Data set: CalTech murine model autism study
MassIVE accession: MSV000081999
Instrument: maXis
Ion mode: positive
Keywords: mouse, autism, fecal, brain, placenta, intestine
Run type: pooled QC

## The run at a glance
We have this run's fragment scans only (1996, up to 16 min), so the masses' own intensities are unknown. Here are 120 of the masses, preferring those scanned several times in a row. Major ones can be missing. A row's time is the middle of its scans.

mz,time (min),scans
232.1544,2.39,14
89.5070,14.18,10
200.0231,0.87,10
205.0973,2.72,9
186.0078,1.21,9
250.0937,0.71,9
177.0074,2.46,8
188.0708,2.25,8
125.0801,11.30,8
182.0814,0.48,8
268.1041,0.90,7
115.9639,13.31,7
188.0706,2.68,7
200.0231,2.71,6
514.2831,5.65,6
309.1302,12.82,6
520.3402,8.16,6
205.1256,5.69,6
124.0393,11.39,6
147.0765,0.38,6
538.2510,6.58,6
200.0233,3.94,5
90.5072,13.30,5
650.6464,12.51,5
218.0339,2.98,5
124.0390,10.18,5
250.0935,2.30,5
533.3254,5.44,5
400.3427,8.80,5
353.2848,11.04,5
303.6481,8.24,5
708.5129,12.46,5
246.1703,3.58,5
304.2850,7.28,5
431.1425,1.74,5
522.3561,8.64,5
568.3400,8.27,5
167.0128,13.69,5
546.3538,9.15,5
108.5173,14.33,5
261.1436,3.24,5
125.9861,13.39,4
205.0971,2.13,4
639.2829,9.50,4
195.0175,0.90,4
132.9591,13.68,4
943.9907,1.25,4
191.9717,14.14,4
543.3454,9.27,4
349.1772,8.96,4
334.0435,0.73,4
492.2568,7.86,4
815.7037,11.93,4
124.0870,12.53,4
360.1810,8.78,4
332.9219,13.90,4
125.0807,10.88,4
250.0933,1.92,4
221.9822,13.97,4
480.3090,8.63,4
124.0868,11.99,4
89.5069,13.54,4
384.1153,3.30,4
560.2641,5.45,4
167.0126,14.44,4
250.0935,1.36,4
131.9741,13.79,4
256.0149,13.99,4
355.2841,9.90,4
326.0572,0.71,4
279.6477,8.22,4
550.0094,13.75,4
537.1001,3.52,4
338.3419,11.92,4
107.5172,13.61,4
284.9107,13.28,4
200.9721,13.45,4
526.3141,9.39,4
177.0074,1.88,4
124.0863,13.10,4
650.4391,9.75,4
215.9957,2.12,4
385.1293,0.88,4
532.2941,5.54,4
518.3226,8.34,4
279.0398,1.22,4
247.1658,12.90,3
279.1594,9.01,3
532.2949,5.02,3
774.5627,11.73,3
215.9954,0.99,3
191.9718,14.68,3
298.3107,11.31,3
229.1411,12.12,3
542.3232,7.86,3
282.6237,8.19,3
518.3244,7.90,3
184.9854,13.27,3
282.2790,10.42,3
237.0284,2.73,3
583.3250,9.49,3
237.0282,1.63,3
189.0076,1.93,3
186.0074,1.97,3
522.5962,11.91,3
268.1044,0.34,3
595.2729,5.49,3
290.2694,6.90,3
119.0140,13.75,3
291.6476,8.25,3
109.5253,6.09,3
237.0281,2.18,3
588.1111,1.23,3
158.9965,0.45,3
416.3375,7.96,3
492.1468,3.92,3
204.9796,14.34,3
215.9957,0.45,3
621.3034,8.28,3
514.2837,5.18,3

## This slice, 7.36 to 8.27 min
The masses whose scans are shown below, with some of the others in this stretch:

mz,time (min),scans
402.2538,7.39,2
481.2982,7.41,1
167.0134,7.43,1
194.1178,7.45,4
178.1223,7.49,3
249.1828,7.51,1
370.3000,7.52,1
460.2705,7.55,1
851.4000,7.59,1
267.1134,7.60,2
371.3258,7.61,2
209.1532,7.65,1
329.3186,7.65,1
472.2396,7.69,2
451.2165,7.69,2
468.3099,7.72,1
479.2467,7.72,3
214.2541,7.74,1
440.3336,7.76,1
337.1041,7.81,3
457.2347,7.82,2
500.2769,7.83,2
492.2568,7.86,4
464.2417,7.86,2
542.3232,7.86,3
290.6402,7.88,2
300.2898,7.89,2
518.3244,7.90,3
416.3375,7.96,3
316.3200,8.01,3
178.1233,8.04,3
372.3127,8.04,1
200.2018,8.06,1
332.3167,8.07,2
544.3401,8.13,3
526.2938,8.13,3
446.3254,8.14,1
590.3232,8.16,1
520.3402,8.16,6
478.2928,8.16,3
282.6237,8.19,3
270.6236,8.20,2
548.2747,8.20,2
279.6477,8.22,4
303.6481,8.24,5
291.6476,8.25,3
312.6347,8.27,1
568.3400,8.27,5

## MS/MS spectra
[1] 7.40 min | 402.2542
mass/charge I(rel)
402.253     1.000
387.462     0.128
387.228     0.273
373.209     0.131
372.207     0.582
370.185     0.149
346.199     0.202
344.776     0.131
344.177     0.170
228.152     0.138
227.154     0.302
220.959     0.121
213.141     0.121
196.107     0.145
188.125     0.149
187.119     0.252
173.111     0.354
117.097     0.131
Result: Ion formula probably C26H32N3O+. Much of the strong signal is not assigned to this ion.

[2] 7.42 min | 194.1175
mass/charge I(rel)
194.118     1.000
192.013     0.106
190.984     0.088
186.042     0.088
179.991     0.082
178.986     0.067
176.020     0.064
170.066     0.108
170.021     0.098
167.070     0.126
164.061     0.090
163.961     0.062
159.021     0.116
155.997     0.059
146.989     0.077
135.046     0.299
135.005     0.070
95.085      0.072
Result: Ion formula probably C11H16NO2+. A better scan would help confirm this.

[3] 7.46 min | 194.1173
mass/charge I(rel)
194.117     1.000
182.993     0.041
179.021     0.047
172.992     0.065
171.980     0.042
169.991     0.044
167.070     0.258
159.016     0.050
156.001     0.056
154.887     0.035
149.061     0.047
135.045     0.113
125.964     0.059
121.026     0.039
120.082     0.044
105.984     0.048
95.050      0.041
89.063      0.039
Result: The ion is C11H16NO2+.

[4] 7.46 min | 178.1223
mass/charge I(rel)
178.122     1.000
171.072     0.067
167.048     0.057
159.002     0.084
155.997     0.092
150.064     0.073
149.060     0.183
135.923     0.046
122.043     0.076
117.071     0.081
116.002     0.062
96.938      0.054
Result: Ion formula probably C11H16NO+.

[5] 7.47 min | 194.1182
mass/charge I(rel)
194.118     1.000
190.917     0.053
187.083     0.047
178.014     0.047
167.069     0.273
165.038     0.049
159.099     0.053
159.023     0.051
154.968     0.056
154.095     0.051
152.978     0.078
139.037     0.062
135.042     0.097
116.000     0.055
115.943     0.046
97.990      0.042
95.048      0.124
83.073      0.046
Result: Ion formula probably C11H16NO2+.

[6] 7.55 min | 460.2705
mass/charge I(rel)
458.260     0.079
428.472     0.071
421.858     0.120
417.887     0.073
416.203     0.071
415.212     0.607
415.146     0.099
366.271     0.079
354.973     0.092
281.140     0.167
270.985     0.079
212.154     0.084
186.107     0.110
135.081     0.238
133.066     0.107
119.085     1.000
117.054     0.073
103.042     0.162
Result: Losses from the precursor: C2H7N to 415.212. Tentative formulas, best first: C26H38NO6+ 0.30. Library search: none.

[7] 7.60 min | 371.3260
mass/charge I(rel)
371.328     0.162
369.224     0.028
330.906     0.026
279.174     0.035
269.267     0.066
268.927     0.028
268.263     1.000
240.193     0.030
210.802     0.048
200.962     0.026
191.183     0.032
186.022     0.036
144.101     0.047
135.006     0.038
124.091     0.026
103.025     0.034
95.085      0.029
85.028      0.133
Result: Ion formula probably C21H43N2O3+. A better scan would help confirm this. Confidence 0.81.
Annotated peaks: 371.328 C21H43N2O3+ precursor | 268.263 C17H34NO+ | 144.101 C7H14NO2+ | 85.028 C4H5O2+

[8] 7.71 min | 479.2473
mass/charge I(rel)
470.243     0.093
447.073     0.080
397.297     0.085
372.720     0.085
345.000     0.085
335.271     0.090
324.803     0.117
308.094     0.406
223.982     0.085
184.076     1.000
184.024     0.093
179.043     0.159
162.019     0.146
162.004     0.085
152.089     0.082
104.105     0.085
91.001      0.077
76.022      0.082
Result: Formula: undetermined. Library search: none.

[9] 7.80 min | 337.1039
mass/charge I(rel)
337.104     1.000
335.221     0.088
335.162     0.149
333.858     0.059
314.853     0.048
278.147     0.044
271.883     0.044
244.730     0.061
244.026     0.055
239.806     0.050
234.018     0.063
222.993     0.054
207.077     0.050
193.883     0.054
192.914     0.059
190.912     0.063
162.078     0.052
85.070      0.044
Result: Ion formula probably C18H18NaO5+. This ion alone may not settle the call.

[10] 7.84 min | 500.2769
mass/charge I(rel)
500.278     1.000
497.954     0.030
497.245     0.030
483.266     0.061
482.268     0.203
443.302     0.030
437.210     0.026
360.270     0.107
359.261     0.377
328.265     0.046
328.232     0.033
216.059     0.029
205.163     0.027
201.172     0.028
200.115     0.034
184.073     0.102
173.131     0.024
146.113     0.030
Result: Ion formula probably C25H43NO7P+. Confidence 0.71.
Annotated peaks: 500.278 C25H43NO7P+ precursor | 482.268 C25H41NO6P+ | 437.210 C23H34O6P+ | 328.265 C22H34NO+ | 184.073 C5H15NO4P+ | 173.131 C13H17+

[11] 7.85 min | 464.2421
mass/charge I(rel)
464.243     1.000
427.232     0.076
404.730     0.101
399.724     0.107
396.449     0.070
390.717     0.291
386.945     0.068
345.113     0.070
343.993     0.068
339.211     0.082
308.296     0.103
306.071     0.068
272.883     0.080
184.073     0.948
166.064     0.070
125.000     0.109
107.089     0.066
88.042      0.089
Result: Formula: undetermined. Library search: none.

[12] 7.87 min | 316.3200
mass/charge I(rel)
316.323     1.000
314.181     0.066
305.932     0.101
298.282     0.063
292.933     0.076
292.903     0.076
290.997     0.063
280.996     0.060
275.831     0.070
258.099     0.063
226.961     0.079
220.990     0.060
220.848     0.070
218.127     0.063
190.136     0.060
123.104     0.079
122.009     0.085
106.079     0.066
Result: Ion formula probably C19H42NO2+. A better scan would help confirm this.

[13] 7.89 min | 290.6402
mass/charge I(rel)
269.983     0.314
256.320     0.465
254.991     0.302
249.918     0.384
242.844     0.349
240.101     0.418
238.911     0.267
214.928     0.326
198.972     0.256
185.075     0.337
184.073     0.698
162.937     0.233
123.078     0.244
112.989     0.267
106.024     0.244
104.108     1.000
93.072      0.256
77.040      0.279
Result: Formula: undetermined. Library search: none.

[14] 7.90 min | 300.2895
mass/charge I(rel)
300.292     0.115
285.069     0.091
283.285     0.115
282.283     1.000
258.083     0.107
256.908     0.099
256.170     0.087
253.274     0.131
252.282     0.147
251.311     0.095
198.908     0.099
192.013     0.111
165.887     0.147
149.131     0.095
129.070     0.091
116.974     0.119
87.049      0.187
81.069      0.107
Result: The ion is C18H38NO2+.

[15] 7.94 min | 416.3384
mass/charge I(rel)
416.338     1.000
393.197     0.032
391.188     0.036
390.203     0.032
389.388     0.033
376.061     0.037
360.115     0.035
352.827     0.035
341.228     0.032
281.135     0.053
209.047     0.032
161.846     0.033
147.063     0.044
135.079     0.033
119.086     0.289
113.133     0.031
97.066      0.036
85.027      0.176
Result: Ion formula probably C23H46NO5+. A better scan would help confirm this.

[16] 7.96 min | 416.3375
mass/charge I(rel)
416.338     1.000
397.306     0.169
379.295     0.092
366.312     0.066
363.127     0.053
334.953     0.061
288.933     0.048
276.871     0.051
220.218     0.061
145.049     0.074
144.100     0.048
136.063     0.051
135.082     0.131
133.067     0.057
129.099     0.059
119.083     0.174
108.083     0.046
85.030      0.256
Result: Ion formula probably C23H46NO5+. A better scan would help confirm this.

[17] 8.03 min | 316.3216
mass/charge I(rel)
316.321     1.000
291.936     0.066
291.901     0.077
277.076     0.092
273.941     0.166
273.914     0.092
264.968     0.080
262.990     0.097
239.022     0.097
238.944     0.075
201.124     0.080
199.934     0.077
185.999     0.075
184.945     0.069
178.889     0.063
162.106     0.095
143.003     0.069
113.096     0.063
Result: Ion formula probably C19H42NO2+. A better scan would help confirm this.

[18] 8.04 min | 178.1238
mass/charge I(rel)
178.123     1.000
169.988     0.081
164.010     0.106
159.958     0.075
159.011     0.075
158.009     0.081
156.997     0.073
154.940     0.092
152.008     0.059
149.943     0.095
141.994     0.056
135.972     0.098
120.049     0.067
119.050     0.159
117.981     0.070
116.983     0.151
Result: Ion formula probably C11H16NO+. A better scan would help confirm this.

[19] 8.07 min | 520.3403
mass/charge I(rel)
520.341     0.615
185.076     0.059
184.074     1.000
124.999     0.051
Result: Likely the lipid LPC 18:2 (C26H50NO7P, [M+H]+). Confidence 0.84.
Annotated peaks: 520.341 C26H51NO7P+ precursor | 184.074 C5H15NO4P+ | 124.999 C2H6O4P+

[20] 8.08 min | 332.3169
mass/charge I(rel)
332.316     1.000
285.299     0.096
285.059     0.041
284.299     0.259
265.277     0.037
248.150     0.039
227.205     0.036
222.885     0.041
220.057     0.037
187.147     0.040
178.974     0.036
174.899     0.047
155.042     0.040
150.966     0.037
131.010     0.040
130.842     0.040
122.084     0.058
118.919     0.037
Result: Ion formula probably C19H42NO3+. A better scan would help confirm this.

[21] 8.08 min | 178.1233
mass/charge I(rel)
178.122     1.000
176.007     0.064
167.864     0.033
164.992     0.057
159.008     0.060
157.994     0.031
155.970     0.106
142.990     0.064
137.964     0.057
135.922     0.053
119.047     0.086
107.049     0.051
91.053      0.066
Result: The ion is C11H16NO+. A better scan would help confirm this.

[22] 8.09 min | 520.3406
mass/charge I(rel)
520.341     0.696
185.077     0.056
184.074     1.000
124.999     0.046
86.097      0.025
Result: Likely the lipid LPC 18:2 (C26H50NO7P, [M+H]+). Confidence 0.84.
Annotated peaks: 520.341 C26H51NO7P+ precursor | 184.074 C5H15NO4P+ | 124.999 C2H6O4P+

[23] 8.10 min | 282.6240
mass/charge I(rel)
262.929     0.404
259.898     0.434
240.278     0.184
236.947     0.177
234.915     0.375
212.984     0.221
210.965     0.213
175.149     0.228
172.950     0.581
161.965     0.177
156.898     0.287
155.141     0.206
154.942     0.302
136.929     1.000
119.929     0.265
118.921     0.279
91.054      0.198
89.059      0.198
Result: Likely inorganic or metal-containing ion. A better scan would help confirm this. Confidence 0.74.

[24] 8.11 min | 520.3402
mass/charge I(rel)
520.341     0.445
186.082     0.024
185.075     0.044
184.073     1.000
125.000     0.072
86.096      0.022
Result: Likely formula C26H50NO7P ([M+H]+, ion C26H51NO7P+). Confidence 0.96. Likely class: Glycerophospholipids.
Annotated peaks: 520.341 C26H51NO7P+ precursor | 184.073 C5H15NO4P+ | 125.000 C2H6O4P+

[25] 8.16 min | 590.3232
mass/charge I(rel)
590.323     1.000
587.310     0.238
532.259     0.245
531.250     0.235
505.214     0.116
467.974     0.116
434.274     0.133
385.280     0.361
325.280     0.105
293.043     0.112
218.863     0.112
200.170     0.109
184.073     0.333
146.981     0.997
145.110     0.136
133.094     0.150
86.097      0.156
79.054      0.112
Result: Tentatively the lipid LPC 22:6 (C30H50NO7P, [M+Na]+). A better scan would help confirm this. Confidence 0.53.
Annotated peaks: 590.323 C30H50NNaO7P+ precursor | 531.250 C27H41NaO7P+ | 146.981 C2H5NaO4P+ | 86.097 C5H12N+ | 79.054 C6H7+

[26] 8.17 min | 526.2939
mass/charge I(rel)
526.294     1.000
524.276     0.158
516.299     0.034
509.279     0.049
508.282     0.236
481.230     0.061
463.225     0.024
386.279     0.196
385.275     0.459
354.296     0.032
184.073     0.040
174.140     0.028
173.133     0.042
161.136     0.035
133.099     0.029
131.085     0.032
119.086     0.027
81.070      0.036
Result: Ion formula probably C27H45NO7P+. Confidence 0.84. Likely class: Glycerophospholipids.
Annotated peaks: 526.294 C27H45NO7P+ precursor | 508.282 C27H43NO6P+ | 481.230 C25H38O7P+ | 463.225 C25H36O6P+ | 385.275 C25H37O3+ | 184.073 C5H15NO4P+ | 173.133 C13H17+ | 131.085 C10H11+ | 119.086 C9H11+ | 81.070 C6H9+

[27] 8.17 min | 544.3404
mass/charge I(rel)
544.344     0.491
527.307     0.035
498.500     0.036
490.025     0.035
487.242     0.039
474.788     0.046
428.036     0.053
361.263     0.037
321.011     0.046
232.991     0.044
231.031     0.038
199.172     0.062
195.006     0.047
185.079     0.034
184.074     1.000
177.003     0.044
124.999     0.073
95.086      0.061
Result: Likely formula C28H50NO7P ([M+H]+, ion C28H51NO7P+). Confidence 0.84. Likely class: Glycerophospholipids.
Annotated peaks: 544.344 C28H51NO7P+ precursor | 124.999 C2H6O4P+ | 95.086 C7H11+

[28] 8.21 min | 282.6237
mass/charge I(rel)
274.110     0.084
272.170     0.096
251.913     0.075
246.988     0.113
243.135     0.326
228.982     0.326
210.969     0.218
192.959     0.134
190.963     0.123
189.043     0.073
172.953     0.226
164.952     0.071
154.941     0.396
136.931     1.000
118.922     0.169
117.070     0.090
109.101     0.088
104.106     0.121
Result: Likely inorganic or metal-containing ion. Confidence 0.80.

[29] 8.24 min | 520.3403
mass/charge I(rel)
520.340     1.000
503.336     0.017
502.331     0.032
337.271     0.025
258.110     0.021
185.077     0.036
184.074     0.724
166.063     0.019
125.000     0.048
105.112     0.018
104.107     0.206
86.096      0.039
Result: [M+H]+ of LPC 18:2, C26H50NO7P (rule-based lipid annotation).
Annotated peaks: 520.340 C26H51NO7P+ precursor | 502.331 C26H49NO6P+ | 184.074 C5H15NO4P+ | 125.000 C2H6O4P+ | 104.107 C5H14NO+ | 86.096 C5H12N+

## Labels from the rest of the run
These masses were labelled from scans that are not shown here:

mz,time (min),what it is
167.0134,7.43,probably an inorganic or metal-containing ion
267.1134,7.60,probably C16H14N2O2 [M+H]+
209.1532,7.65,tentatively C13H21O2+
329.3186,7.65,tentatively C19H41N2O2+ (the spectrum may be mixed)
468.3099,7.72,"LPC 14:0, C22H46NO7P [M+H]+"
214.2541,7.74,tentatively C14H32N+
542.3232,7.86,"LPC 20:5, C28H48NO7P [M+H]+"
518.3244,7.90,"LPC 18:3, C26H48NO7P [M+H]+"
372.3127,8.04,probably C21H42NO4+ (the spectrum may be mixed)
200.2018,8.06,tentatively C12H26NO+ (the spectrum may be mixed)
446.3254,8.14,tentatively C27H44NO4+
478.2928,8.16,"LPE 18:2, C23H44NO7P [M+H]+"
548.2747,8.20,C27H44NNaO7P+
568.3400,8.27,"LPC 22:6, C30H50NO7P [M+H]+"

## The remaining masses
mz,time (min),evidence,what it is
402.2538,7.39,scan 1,tentatively C26H32N3O+ (the spectrum may be mixed)
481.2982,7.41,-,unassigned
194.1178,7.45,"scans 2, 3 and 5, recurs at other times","tentatively C11H16NO2+ (perhaps background, or a peak's tail)"
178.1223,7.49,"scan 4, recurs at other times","tentatively C11H16NO+ (perhaps background, or a peak's tail)"
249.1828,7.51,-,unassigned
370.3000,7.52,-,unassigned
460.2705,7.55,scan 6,unassigned
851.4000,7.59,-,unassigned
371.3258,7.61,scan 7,tentatively C21H43N2O3+
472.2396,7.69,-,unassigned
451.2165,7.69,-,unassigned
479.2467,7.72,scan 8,unassigned
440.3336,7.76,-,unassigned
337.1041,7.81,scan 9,tentatively C18H18NaO5+
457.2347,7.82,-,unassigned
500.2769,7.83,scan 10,tentatively C25H43NO7P+
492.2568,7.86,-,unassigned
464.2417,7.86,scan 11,unassigned
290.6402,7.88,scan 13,unassigned
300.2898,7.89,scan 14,probably C18H38NO2+
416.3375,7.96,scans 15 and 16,tentatively C23H46NO5+
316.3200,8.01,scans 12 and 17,tentatively C19H42NO2+
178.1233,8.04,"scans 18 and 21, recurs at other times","tentatively C11H16NO+ (perhaps background, or a peak's tail)"
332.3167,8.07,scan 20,tentatively C19H42NO3+
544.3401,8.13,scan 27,probably C28H50NO7P [M+H]+
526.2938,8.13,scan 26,tentatively C27H45NO7P+
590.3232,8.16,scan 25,"tentatively LPC 22:6, C30H50NO7P [M+Na]+"
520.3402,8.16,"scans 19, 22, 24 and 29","likely LPC 18:2, C26H50NO7P [M+H]+"
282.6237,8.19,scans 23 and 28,probably an inorganic or metal-containing ion
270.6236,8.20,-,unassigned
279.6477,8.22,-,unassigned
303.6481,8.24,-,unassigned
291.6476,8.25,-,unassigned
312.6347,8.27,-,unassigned